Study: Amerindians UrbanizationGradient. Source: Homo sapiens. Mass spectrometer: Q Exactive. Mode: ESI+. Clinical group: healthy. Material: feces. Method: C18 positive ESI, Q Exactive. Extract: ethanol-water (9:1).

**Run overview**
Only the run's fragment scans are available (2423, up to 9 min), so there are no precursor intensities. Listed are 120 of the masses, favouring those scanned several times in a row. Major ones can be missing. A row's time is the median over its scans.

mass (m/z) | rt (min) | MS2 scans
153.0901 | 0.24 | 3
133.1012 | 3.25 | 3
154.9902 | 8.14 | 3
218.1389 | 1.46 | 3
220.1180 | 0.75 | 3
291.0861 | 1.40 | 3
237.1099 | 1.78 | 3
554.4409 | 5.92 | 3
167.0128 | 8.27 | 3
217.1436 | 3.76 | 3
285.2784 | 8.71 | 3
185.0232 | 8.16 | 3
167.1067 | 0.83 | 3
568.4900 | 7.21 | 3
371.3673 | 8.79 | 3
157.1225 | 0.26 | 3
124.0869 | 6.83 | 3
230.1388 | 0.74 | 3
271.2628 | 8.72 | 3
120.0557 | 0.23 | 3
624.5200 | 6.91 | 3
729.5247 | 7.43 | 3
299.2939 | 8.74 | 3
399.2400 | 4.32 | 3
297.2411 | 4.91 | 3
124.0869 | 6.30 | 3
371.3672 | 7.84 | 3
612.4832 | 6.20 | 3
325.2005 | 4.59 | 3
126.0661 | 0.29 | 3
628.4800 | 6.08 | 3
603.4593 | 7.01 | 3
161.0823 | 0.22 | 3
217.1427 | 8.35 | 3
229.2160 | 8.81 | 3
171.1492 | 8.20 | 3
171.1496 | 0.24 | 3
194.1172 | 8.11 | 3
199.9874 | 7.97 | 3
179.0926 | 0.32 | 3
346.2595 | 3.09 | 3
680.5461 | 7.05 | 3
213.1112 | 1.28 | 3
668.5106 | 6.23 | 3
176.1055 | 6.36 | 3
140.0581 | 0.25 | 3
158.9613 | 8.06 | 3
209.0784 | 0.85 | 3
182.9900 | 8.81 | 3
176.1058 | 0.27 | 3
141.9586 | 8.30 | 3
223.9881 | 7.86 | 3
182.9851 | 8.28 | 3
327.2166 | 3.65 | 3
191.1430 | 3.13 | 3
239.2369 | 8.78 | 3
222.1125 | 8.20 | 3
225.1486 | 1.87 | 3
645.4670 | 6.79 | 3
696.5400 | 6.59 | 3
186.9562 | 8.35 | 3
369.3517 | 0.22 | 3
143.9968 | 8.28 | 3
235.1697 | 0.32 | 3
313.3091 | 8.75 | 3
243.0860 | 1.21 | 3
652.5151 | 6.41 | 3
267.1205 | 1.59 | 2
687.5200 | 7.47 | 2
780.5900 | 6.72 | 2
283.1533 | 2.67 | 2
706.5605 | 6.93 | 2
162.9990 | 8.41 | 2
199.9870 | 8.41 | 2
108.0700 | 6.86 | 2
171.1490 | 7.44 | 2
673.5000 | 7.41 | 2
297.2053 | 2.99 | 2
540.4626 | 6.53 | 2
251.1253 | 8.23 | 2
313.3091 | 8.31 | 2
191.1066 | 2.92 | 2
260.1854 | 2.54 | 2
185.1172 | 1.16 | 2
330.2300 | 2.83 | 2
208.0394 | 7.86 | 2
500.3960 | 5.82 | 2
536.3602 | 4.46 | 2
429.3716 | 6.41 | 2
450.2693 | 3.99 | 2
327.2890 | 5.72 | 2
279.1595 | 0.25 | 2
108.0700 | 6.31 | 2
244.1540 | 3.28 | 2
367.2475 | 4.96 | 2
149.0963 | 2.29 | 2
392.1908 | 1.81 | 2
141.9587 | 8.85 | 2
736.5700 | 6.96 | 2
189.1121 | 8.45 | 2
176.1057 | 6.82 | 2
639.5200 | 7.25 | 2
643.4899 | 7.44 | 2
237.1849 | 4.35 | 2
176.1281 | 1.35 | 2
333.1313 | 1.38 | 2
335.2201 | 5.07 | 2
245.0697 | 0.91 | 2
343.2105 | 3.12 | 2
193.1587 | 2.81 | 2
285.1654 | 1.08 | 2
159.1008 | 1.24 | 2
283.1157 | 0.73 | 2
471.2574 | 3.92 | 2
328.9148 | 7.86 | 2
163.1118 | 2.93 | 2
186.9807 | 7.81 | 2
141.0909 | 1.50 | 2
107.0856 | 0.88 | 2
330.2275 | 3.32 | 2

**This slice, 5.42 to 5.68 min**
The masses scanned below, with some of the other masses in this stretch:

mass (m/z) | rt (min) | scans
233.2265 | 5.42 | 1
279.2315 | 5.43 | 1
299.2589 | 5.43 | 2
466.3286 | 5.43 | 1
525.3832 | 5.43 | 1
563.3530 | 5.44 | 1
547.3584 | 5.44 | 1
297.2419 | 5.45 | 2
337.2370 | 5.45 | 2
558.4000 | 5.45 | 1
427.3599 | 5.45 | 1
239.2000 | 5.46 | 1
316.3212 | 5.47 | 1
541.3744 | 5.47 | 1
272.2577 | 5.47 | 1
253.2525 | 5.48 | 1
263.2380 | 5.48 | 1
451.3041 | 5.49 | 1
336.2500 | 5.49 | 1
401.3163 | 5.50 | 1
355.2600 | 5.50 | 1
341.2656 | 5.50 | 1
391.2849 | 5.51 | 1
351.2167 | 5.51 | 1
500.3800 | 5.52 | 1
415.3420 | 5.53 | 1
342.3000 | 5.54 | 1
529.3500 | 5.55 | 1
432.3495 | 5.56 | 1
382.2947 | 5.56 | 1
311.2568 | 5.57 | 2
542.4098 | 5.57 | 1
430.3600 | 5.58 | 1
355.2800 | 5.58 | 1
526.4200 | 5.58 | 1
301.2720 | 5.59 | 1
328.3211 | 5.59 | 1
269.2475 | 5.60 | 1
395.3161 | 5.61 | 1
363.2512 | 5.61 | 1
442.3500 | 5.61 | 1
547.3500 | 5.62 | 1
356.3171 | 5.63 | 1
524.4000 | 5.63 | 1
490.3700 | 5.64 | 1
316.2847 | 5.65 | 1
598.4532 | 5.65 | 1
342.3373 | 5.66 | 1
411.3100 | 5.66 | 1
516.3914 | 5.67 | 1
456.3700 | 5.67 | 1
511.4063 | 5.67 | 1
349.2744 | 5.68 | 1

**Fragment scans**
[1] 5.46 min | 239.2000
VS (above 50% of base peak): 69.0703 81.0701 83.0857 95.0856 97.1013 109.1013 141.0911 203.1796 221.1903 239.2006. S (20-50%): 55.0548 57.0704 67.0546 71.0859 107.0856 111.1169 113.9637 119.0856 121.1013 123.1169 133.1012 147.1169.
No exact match. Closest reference: 16-hydroxypalmitic acid, O=C(O)CCCCCCCCCCCCCCCO ([M+H-H2O]+ 255.2319), shifted by -16.0313 (-CH4). (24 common, 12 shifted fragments) That gives C15H27O2+. The scaffold is a hypothesis.
Peak assignments: 55.0548 = C4H7+ loss of C11H20O2; 57.0704 = C4H9+ loss of C11H18O2; 67.0546 = C5H7+ loss of C10H20O2; 69.0703 = C5H9+ loss of C10H18O2; 71.0859 = C5H11+ loss of C10H16O2; 81.0701 = C6H9+ loss of C9H18O2; 83.0857 = C6H11+ loss of C9H16O2; 95.0856 = C7H11+ loss of C8H16O2; 97.1013 = C7H13+ loss of C8H14O2; 107.0856 = C8H11+ loss of C7H16O2; 109.1013 = C8H13+ loss of C7H14O2; 111.1169 = C8H15+ loss of C7H12O2; 119.0856 = C9H11+; 123.1169 = C9H15+ loss of C6H12O2; 141.0911 = C8H13O2+ loss of C7H14; 203.1796 = C15H23+ loss of 2 H2O; 221.1903 = C15H25O+ loss of H2O; 239.2006 = C15H27O2+ (precursor)

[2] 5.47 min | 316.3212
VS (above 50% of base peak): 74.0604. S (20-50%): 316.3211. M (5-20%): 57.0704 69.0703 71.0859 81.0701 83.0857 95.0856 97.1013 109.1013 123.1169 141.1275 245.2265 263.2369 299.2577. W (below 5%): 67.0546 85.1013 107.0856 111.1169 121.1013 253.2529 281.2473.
Best ion formula, uncertain: C19H42NO2+.
Peak assignments: 57.0704 = C4H9+; 69.0703 = C5H9+; 71.0859 = C5H11+; 74.0604 = C3H8NO+; 81.0701 = C6H9+; 83.0857 = C6H11+; 85.1013 = C6H13+; 95.0856 = C7H11+; 97.1013 = C7H13+; 109.1013 = C8H13+; 111.1169 = C8H15+; 123.1169 = C9H15+; 141.1275 = C9H17O+; 316.3211 = C19H42NO2+ (precursor)

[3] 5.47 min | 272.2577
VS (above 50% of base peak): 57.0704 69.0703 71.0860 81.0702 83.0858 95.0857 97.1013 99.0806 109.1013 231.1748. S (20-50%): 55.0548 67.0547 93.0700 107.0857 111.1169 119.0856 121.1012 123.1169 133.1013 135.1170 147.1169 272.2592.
Likely formula C16H30O2 ([M+NH4]+, ion C16H34NO2+).
Peak assignments: 55.0548 = C4H7+; 57.0704 = C4H9+; 67.0547 = C5H7+; 69.0703 = C5H9+; 71.0860 = C5H11+; 81.0702 = C6H9+; 83.0858 = C6H11+ loss of C10H23NO2; 93.0700 = C7H9+; 95.0857 = C7H11+; 97.1013 = C7H13+ loss of C9H21NO2; 99.0806 = C6H11O+ loss of C10H23NO; 107.0857 = C8H11+; 109.1013 = C8H13+; 111.1169 = C8H15+ loss of C8H19NO2; 119.0856 = C9H11+; 123.1169 = C9H15+; 147.1169 = C11H15+; 272.2592 = C16H34NO2+ (precursor)

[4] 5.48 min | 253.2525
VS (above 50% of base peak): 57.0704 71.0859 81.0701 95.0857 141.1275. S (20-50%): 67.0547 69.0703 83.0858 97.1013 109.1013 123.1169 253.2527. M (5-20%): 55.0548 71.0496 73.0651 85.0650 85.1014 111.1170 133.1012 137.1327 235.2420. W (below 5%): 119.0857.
The ion is C17H33O+. Likely class: Fatty Acyls.
Peak assignments: 55.0548 = C4H7+ loss of C13H26O; 57.0704 = C4H9+ loss of C13H24O; 67.0547 = C5H7+ loss of C12H26O; 69.0703 = C5H9+ loss of C12H24O; 71.0496 = C4H7O+ loss of C13H26; 71.0859 = C5H11+ loss of C12H22O; 73.0651 = C4H9O+ loss of C13H24; 81.0701 = C6H9+ loss of C11H24O; 83.0858 = C6H11+ loss of C11H22O; 85.0650 = C5H9O+ loss of C12H24; 85.1014 = C6H13+ loss of C11H20O; 95.0857 = C7H11+ loss of C10H22O; 97.1013 = C7H13+ loss of C10H20O; 109.1013 = C8H13+ loss of C9H20O; 111.1170 = C8H15+ loss of C9H18O; 123.1169 = C9H15+ loss of C8H18O; 137.1327 = C10H17+ loss of C7H16O; 141.1275 = C9H17O+ loss of C8H16; 235.2420 = C17H31+ loss of H2O; 253.2527 = C17H33O+ (precursor)

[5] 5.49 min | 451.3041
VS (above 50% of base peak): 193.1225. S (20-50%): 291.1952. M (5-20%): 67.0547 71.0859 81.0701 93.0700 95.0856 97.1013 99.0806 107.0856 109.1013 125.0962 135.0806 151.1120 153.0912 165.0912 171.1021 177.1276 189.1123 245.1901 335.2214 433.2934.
Level 4: C26H43O6+.
Peak assignments: 67.0547 = C5H7+; 71.0859 = C5H11+; 81.0701 = C6H9+; 93.0700 = C7H9+; 95.0856 = C7H11+; 97.1013 = C7H13+; 99.0806 = C6H11O+; 107.0856 = C8H11+; 109.1013 = C8H13+; 135.0806 = C9H11O+; 151.1120 = C10H15O+; 153.0912 = C9H13O2+; 165.0912 = C10H13O2+; 171.1021 = C9H15O3+; 177.1276 = C12H17O+; 189.1123 = C9H17O4+; 193.1225 = C12H17O2+; 245.1901 = C17H25O+; 291.1952 = C18H27O3+ loss of C8H16O3; 335.2214 = C20H31O4+ loss of C6H12O2; 433.2934 = C26H41O5+ loss of H2O

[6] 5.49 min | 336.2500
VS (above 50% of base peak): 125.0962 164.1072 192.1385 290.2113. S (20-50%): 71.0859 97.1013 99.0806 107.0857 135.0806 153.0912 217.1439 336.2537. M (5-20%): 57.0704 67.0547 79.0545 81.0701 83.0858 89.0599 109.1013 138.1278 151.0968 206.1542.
Best ion formula, uncertain: C18H35NNaO3+. This ion alone may not settle the call.
Peak assignments: 57.0704 = C4H9+; 67.0547 = C5H7+; 71.0859 = C5H11+; 79.0545 = C6H7+; 81.0701 = C6H9+; 83.0858 = C6H11+; 97.1013 = C7H13+; 99.0806 = C6H11O+; 107.0857 = C8H11+; 109.1013 = C8H13+; 135.0806 = C9H11O+; 138.1278 = C9H16N+ loss of C9H19NaO3; 153.0912 = C9H13O2+; 164.1072 = C10H14NO+; 336.2537 = C18H35NNaO3+ (precursor)

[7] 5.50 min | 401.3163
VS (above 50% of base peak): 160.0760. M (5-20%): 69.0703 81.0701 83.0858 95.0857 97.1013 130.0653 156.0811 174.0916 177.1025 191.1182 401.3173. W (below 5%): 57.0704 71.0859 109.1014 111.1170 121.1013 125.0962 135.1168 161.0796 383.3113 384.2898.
Likely formula C25H40N2O2 ([M+H]+, ion C25H41N2O2+). Likely class: Indoles and derivatives.
Peak assignments: 69.0703 = C5H9+; 81.0701 = C6H9+; 83.0858 = C6H11+; 95.0857 = C7H11+; 97.1013 = C7H13+; 109.1014 = C8H13+; 130.0653 = C9H8N+; 156.0811 = C11H10N+; 160.0760 = C10H10NO+; 174.0916 = C11H12NO+; 177.1025 = C10H13N2O+; 191.1182 = C11H15N2O+; 384.2898 = C25H38NO2+ loss of NH3; 401.3173 = C25H41N2O2+ (precursor)
Chance of each structure for C25H40N2O2 [M+H]+: N-[2-(5-hydroxy-1H-indol-3-yl)ethyl]pentadecanamide, CCCCCCCCCCCCCCC(=O)NCCc1c[nH]c2ccc(O)cc12 (in silico) (14%); not listed (86%)

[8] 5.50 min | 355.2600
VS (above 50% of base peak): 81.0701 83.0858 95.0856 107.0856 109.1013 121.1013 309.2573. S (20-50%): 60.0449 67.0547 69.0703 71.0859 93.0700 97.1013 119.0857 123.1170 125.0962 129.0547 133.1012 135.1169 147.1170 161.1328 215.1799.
Best ion formula, uncertain: C17H40O5P+. Possibly formed in the source.
Peak assignments: 67.0547 = C5H7+; 69.0703 = C5H9+; 71.0859 = C5H11+; 81.0701 = C6H9+; 83.0858 = C6H11+; 93.0700 = C7H9+; 95.0856 = C7H11+; 97.1013 = C7H13+; 107.0856 = C8H11+; 109.1013 = C8H13+; 119.0857 = C9H11+; 123.1170 = C9H15+; 147.1170 = C11H15+; 161.1328 = C12H17+; 309.2573 = C16H38O3P+ loss of CH2O2

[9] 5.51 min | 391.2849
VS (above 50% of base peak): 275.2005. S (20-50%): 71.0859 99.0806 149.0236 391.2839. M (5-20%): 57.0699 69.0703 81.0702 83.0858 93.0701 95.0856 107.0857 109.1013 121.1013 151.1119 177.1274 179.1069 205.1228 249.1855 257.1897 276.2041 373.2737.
The ion is C24H39O4+.
Peak assignments: 57.0699 = C4H9+; 69.0703 = C5H9+; 71.0859 = C5H11+; 81.0702 = C6H9+; 83.0858 = C6H11+; 93.0701 = C7H9+; 95.0856 = C7H11+; 99.0806 = C6H11O+; 107.0857 = C8H11+; 109.1013 = C8H13+; 149.0236 = C8H5O3+; 151.1119 = C10H15O+; 177.1274 = C12H17O+; 179.1069 = C11H15O2+; 205.1228 = C13H17O2+ loss of C11H22O2; 249.1855 = C16H25O2+ loss of C8H14O2; 257.1897 = C18H25O+ loss of C6H14O3; 275.2005 = C18H27O2+ loss of C6H12O2; 373.2737 = C24H37O3+ loss of H2O; 391.2839 = C24H39O4+ (precursor)

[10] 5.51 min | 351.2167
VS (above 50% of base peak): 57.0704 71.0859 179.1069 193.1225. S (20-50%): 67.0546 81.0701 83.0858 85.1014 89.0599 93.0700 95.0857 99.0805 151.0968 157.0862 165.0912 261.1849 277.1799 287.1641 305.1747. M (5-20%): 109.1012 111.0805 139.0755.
Likely formula C20H30O5 ([M+H]+, ion C20H31O5+).
Peak assignments: 57.0704 = C4H9+; 67.0546 = C5H7+; 71.0859 = C5H11+; 81.0701 = C6H9+; 83.0858 = C6H11+; 85.1014 = C6H13+; 93.0700 = C7H9+; 95.0857 = C7H11+; 99.0805 = C6H11O+; 109.1012 = C8H13+; 111.0805 = C7H11O+; 139.0755 = C8H11O2+; 151.0968 = C6H15O4+; 157.0862 = C8H13O3+ loss of C12H18O2; 165.0912 = C10H13O2+ loss of C10H18O3; 179.1069 = C11H15O2+ loss of C9H16O3; 193.1225 = C12H17O2+ loss of C8H14O3; 261.1849 = C17H25O2+ loss of C3H6O3; 277.1799 = C17H25O3+ loss of C3H6O2; 287.1641 = C18H23O3+; 305.1747 = C18H25O4+ loss of C2H6O

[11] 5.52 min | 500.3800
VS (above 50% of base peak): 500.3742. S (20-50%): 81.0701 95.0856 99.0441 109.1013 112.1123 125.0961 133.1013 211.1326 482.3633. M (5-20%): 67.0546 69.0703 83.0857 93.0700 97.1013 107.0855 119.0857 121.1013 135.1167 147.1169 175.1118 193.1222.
By mass alone: 147.1169 C11H15+, 119.0857 C9H11+, 112.1123 C7H14N+, 109.1013 C8H13+, 107.0855 C8H11+, 97.1013 C7H13+, 95.0856 C7H11+, 93.0700 C7H9+, 83.0857 C6H11+, 81.0701 C6H9+, 69.0703 C5H9+, 67.0546 C5H7+.

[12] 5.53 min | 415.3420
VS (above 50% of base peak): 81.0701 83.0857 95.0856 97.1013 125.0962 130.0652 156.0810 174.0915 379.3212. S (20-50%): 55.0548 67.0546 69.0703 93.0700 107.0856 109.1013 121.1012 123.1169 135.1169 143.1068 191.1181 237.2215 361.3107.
Losses from the precursor: 2 H2O to 379.3212, 3 H2O to 361.3107. By mass alone: 156.0810 C11H10N+, 130.0652 C9H8N+, 123.1169 C9H15+, 109.1013 C8H13+, 107.0856 C8H11+, 97.1013 C7H13+, 95.0856 C7H11+, 93.0700 C7H9+, 83.0857 C6H11+, 81.0701 C6H9+, 69.0703 C5H9+, 67.0546 C5H7+, 55.0548 C4H7+. Possible markers: 130.0652 (indole methylene).

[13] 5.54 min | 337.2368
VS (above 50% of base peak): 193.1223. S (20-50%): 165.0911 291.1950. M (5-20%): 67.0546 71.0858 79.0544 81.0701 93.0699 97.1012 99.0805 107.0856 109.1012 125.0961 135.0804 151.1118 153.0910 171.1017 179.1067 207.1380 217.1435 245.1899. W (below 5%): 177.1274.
A weak lead: FA 18:4;O2 ethyl ester, C20H32O4, [M+H]+.
Peak assignments: 67.0546 = C5H7+; 71.0858 = C5H11+; 79.0544 = C6H7+; 81.0701 = C6H9+; 93.0699 = C7H9+; 97.1012 = C7H13+; 99.0805 = C6H11O+; 107.0856 = C8H11+; 109.1012 = C8H13+; 135.0804 = C9H11O+; 151.1118 = C10H15O+ loss of C10H18O3; 153.0910 = C9H13O2+ loss of C11H20O2; 165.0911 = C10H13O2+ loss of C10H20O2; 171.1017 = C9H15O3+ loss of C11H18O; 177.1274 = C12H17O+ loss of C8H16O3; 179.1067 = C11H15O2+ loss of C9H18O2; 193.1223 = C12H17O2+ loss of C8H16O2; 207.1380 = C13H19O2+ loss of C7H14O2; 217.1435 = C11H21O4+ loss of C9H12; 245.1899 = C17H25O+ loss of C3H8O3; 291.1950 = C18H27O3+ loss of C2H6O

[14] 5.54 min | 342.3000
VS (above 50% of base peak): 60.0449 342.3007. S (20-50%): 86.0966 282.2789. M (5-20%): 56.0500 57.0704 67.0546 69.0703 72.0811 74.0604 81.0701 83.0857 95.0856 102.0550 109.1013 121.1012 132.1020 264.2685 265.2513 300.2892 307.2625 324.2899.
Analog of Cer 20:0;O3; mass difference -18.0106, -H2O. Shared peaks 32, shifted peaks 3. That gives C20H40NO3+. The formula is firmer than the structure.
Peak assignments: 56.0500 = C3H6N+; 57.0704 = C4H9+; 60.0449 = C2H6NO+; 67.0546 = C5H7+; 69.0703 = C5H9+; 74.0604 = C3H8NO+; 81.0701 = C6H9+; 83.0857 = C6H11+; 95.0856 = C7H11+; 102.0550 = C4H8NO2+; 109.1013 = C8H13+; 264.2685 = C18H34N+ loss of C2H6O3; 282.2789 = C18H36NO+ loss of C2H4O2; 300.2892 = C18H38NO2+ loss of C2H2O; 324.2899 = C20H38NO2+ loss of H2O; 342.3007 = C20H40NO3+ (precursor)

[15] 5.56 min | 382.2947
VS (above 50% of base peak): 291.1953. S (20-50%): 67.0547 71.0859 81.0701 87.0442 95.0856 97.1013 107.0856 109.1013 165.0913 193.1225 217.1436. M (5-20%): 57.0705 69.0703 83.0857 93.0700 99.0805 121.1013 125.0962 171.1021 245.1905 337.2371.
Best ion formula, uncertain: C22H40NO4+.
Peak assignments: 57.0705 = C4H9+; 67.0547 = C5H7+; 69.0703 = C5H9+; 71.0859 = C5H11+; 81.0701 = C6H9+; 83.0857 = C6H11+; 87.0442 = C4H7O2+; 93.0700 = C7H9+; 95.0856 = C7H11+; 97.1013 = C7H13+; 99.0805 = C6H11O+; 107.0856 = C8H11+; 109.1013 = C8H13+; 165.0913 = C10H13O2+; 171.1021 = C9H15O3+; 193.1225 = C12H17O2+ loss of C10H23NO2; 217.1436 = C11H21O4+ loss of C11H19N; 337.2371 = C20H33O4+ loss of C2H7N

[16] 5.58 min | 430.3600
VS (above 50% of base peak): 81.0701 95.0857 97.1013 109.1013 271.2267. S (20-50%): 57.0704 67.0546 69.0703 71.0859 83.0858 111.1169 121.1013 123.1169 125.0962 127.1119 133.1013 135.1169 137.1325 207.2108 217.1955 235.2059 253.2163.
By mass alone: 137.1325 C10H17+, 123.1169 C9H15+, 111.1169 C8H15+, 109.1013 C8H13+, 97.1013 C7H13+, 95.0857 C7H11+, 83.0858 C6H11+, 81.0701 C6H9+, 71.0859 C5H11+, 69.0703 C5H9+, 67.0546 C5H7+, 57.0704 C4H9+.

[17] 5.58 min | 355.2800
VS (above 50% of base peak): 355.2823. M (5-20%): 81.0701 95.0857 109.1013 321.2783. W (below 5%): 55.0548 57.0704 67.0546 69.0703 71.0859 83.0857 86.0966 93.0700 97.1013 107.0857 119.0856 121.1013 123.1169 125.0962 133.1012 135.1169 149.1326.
By mass alone: 149.1326 C11H17+, 123.1169 C9H15+, 119.0856 C9H11+, 109.1013 C8H13+, 107.0857 C8H11+, 97.1013 C7H13+, 95.0857 C7H11+, 93.0700 C7H9+, 86.0966 C5H12N+, 83.0857 C6H11+, 81.0701 C6H9+, 71.0859 C5H11+, 69.0703 C5H9+, 67.0546 C5H7+, 57.0704 C4H9+, 55.0548 C4H7+. Possible markers: 86.0966 (leucine or isoleucine immonium).

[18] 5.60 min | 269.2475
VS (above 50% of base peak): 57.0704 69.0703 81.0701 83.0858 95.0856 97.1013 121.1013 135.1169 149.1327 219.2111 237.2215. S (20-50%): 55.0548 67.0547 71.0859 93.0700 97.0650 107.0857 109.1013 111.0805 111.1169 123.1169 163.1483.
The ion is C17H33O2+. Likely class: Fatty Acyls.
Peak assignments: 55.0548 = C4H7+; 57.0704 = C4H9+; 67.0547 = C5H7+; 69.0703 = C5H9+; 71.0859 = C5H11+ loss of C12H22O2; 81.0701 = C6H9+ loss of C11H24O2; 83.0858 = C6H11+ loss of C11H22O2; 93.0700 = C7H9+; 95.0856 = C7H11+ loss of C10H22O2; 97.0650 = C6H9O+ loss of C11H24O; 97.1013 = C7H13+ loss of C10H20O2; 107.0857 = C8H11+; 109.1013 = C8H13+ loss of C9H20O2; 111.0805 = C7H11O+ loss of C10H22O; 111.1169 = C8H15+ loss of C9H18O2; 123.1169 = C9H15+ loss of C8H18O2; 219.2111 = C16H27+; 237.2215 = C16H29O+ loss of CH4O
Chance of each structure for C17H34O3 [M+H-H2O]+: methyl 7-hydroxyhexadecanoate, CCCCCCCCCC(O)CCCCCC(=O)OC (7%); methyl 10-hydroxyhexadecanoate, CCCCCCC(O)CCCCCCCCC(=O)OC (7%); methyl 8-hydroxyhexadecanoate, CCCCCCCCC(O)CCCCCCC(=O)OC (6%); methyl 6-hydroxyhexadecanoate, CCCCCCCCCCC(O)CCCCC(=O)OC (5%); methyl 9-hydroxyhexadecanoate, CCCCCCCC(O)CCCCCCCC(=O)OC (3%); not listed (72%)

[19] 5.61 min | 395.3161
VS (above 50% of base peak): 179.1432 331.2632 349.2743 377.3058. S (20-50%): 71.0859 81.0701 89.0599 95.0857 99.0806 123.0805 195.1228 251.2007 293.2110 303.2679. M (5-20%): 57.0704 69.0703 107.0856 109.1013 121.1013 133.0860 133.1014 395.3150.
The ion is C24H43O4+.
Peak assignments: 57.0704 = C4H9+; 69.0703 = C5H9+; 71.0859 = C5H11+; 81.0701 = C6H9+; 95.0857 = C7H11+; 99.0806 = C6H11O+; 107.0856 = C8H11+; 109.1013 = C8H13+; 179.1432 = C12H19O+; 251.2007 = C16H27O2+ loss of C8H16O2; 293.2110 = C18H29O3+ loss of C6H14O; 303.2679 = C21H35O+ loss of C3H8O3; 331.2632 = C22H35O2+; 349.2743 = C22H37O3+ loss of C2H6O; 377.3058 = C24H41O3+ loss of H2O; 395.3150 = C24H43O4+ (precursor)

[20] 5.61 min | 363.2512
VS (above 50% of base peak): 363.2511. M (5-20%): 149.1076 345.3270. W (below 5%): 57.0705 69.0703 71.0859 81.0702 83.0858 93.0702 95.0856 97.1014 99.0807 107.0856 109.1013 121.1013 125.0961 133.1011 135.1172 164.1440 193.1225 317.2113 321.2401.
Best ion formula, uncertain: C20H36NaO4+. This ion alone may not settle the call.
Peak assignments: 57.0705 = C4H9+; 69.0703 = C5H9+; 71.0859 = C5H11+; 81.0702 = C6H9+; 83.0858 = C6H11+; 93.0702 = C7H9+; 95.0856 = C7H11+; 97.1014 = C7H13+; 99.0807 = C6H11O+; 107.0856 = C8H11+; 109.1013 = C8H13+; 193.1225 = C12H17O2+; 321.2401 = C18H34NaO3+ loss of C2H2O; 363.2511 = C20H36NaO4+ (precursor)

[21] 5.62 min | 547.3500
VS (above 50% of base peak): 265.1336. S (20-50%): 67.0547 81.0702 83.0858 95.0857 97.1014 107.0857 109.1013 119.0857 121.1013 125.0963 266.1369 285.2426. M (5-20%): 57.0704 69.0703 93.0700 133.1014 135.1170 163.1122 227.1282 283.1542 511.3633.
By mass alone: 163.1122 C11H15O+, 119.0857 C9H11+, 109.1013 C8H13+, 107.0857 C8H11+, 97.1014 C7H13+, 95.0857 C7H11+, 93.0700 C7H9+, 83.0858 C6H11+, 81.0702 C6H9+, 69.0703 C5H9+, 67.0547 C5H7+, 57.0704 C4H9+. Ranked ion formulas (unconfirmed): C27H52N2O7P+, score 0.08.

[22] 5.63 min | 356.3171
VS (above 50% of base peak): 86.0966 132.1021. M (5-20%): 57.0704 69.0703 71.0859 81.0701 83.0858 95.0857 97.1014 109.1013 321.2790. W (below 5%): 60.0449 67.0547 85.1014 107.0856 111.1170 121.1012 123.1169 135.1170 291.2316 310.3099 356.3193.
C21H41NO3, [M+H]+, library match (level 2). SMILES CCCCCCCCCCCCCCC(=O)NC(CC(C)C)C(=O)O Chain isomers are possible.
Peak assignments: 57.0704 = C4H9+; 60.0449 = C2H6NO+; 67.0547 = C5H7+; 69.0703 = C5H9+; 71.0859 = C5H11+; 81.0701 = C6H9+; 83.0858 = C6H11+; 85.1014 = C6H13+; 86.0966 = C5H12N+; 95.0857 = C7H11+; 97.1014 = C7H13+; 107.0856 = C8H11+; 109.1013 = C8H13+; 111.1170 = C8H15+; 123.1169 = C9H15+; 132.1021 = C6H14NO2+; 310.3099 = C20H40NO+ loss of CH2O2; 356.3193 = C21H42NO3+ (precursor)

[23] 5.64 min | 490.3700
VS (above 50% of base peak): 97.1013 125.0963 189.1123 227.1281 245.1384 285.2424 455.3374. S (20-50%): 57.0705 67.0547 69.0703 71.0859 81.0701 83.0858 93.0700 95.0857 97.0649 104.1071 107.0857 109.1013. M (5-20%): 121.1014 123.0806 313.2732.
The ion is C26H52NO7+. Likely class: Glycerolipids.
Peak assignments: 57.0705 = C4H9+; 67.0547 = C5H7+; 69.0703 = C5H9+; 71.0859 = C5H11+; 81.0701 = C6H9+; 83.0858 = C6H11+; 93.0700 = C7H9+; 95.0857 = C7H11+; 97.0649 = C6H9O+; 97.1013 = C7H13+; 107.0857 = C8H11+; 109.1013 = C8H13+; 189.1123 = C9H17O4+; 227.1281 = C12H19O4+; 245.1384 = C12H21O5+; 285.2424 = C17H33O3+; 313.2732 = C19H37O3+ loss of C7H15NO4; 455.3374 = C26H47O6+ loss of H2O + NH3

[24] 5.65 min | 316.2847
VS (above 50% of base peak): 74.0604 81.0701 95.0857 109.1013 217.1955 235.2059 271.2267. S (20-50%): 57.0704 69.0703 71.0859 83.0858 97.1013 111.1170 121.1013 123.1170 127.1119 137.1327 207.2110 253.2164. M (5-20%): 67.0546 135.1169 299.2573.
The ion is C18H38NO3+. Likely class: Fatty Acyls.
Peak assignments: 57.0704 = C4H9+; 67.0546 = C5H7+; 69.0703 = C5H9+; 71.0859 = C5H11+; 81.0701 = C6H9+; 83.0858 = C6H11+; 95.0857 = C7H11+; 97.1013 = C7H13+; 109.1013 = C8H13+; 111.1170 = C8H15+; 123.1170 = C9H15+; 127.1119 = C8H15O+ loss of C10H23NO2; 137.1327 = C10H17+; 207.2110 = C15H27+; 217.1955 = C16H25+; 235.2059 = C16H27O+; 253.2164 = C16H29O2+; 271.2267 = C16H31O3+ loss of C2H7N; 299.2573 = C18H35O3+ loss of NH3

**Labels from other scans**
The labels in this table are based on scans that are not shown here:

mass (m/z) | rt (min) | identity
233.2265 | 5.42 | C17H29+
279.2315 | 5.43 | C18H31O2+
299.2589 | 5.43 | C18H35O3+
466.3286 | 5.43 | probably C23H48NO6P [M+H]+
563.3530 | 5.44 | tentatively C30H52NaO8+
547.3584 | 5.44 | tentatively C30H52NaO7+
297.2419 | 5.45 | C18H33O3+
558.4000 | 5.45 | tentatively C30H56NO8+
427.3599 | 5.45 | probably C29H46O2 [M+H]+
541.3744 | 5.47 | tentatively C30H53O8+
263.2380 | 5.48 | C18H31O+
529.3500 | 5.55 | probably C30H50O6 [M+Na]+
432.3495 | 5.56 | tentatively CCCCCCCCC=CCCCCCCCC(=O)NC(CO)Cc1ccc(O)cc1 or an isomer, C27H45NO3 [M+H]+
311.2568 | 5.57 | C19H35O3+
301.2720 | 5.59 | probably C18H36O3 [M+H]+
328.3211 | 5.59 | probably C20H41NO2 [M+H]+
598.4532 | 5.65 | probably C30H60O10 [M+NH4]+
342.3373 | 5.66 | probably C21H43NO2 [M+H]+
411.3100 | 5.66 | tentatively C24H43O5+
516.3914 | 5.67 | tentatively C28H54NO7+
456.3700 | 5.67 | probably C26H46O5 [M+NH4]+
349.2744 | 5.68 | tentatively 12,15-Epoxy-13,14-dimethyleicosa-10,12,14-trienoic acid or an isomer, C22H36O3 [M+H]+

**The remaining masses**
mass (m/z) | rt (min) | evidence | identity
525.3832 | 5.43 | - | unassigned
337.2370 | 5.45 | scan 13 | tentatively FA 18:4;O2 ethyl ester, C20H32O4 [M+H]+
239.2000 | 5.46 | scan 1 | C15H27O2+
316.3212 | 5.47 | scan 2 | tentatively C19H42NO2+
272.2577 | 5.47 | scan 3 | probably C16H30O2 [M+NH4]+
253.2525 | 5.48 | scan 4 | C17H33O+
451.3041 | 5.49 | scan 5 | C26H43O6+
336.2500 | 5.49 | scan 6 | tentatively C18H35NNaO3+
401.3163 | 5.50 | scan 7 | probably C25H40N2O2 [M+H]+
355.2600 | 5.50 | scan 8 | tentatively C17H40O5P+
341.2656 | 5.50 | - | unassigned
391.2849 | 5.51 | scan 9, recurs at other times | C24H39O4+ (perhaps background, or a peak's tail)
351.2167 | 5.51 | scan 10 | probably C20H30O5 [M+H]+
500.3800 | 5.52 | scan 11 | unassigned
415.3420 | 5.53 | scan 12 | unassigned
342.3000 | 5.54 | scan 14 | C20H40NO3+
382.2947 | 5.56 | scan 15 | tentatively C22H40NO4+
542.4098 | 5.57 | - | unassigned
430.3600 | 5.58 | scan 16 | unassigned
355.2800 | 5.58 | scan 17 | unassigned
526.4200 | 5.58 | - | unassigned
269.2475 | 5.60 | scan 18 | C17H33O2+
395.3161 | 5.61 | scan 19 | C24H43O4+
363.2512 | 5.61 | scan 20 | tentatively C20H36NaO4+
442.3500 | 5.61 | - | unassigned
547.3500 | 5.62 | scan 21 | unassigned
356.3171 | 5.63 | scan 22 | putatively CCCCCCCCCCCCCCC(=O)NC(CC(C)C)C(=O)O or an isomer, C21H41NO3 [M+H]+
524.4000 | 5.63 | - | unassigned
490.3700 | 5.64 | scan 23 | C26H52NO7+
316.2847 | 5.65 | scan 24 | C18H38NO3+
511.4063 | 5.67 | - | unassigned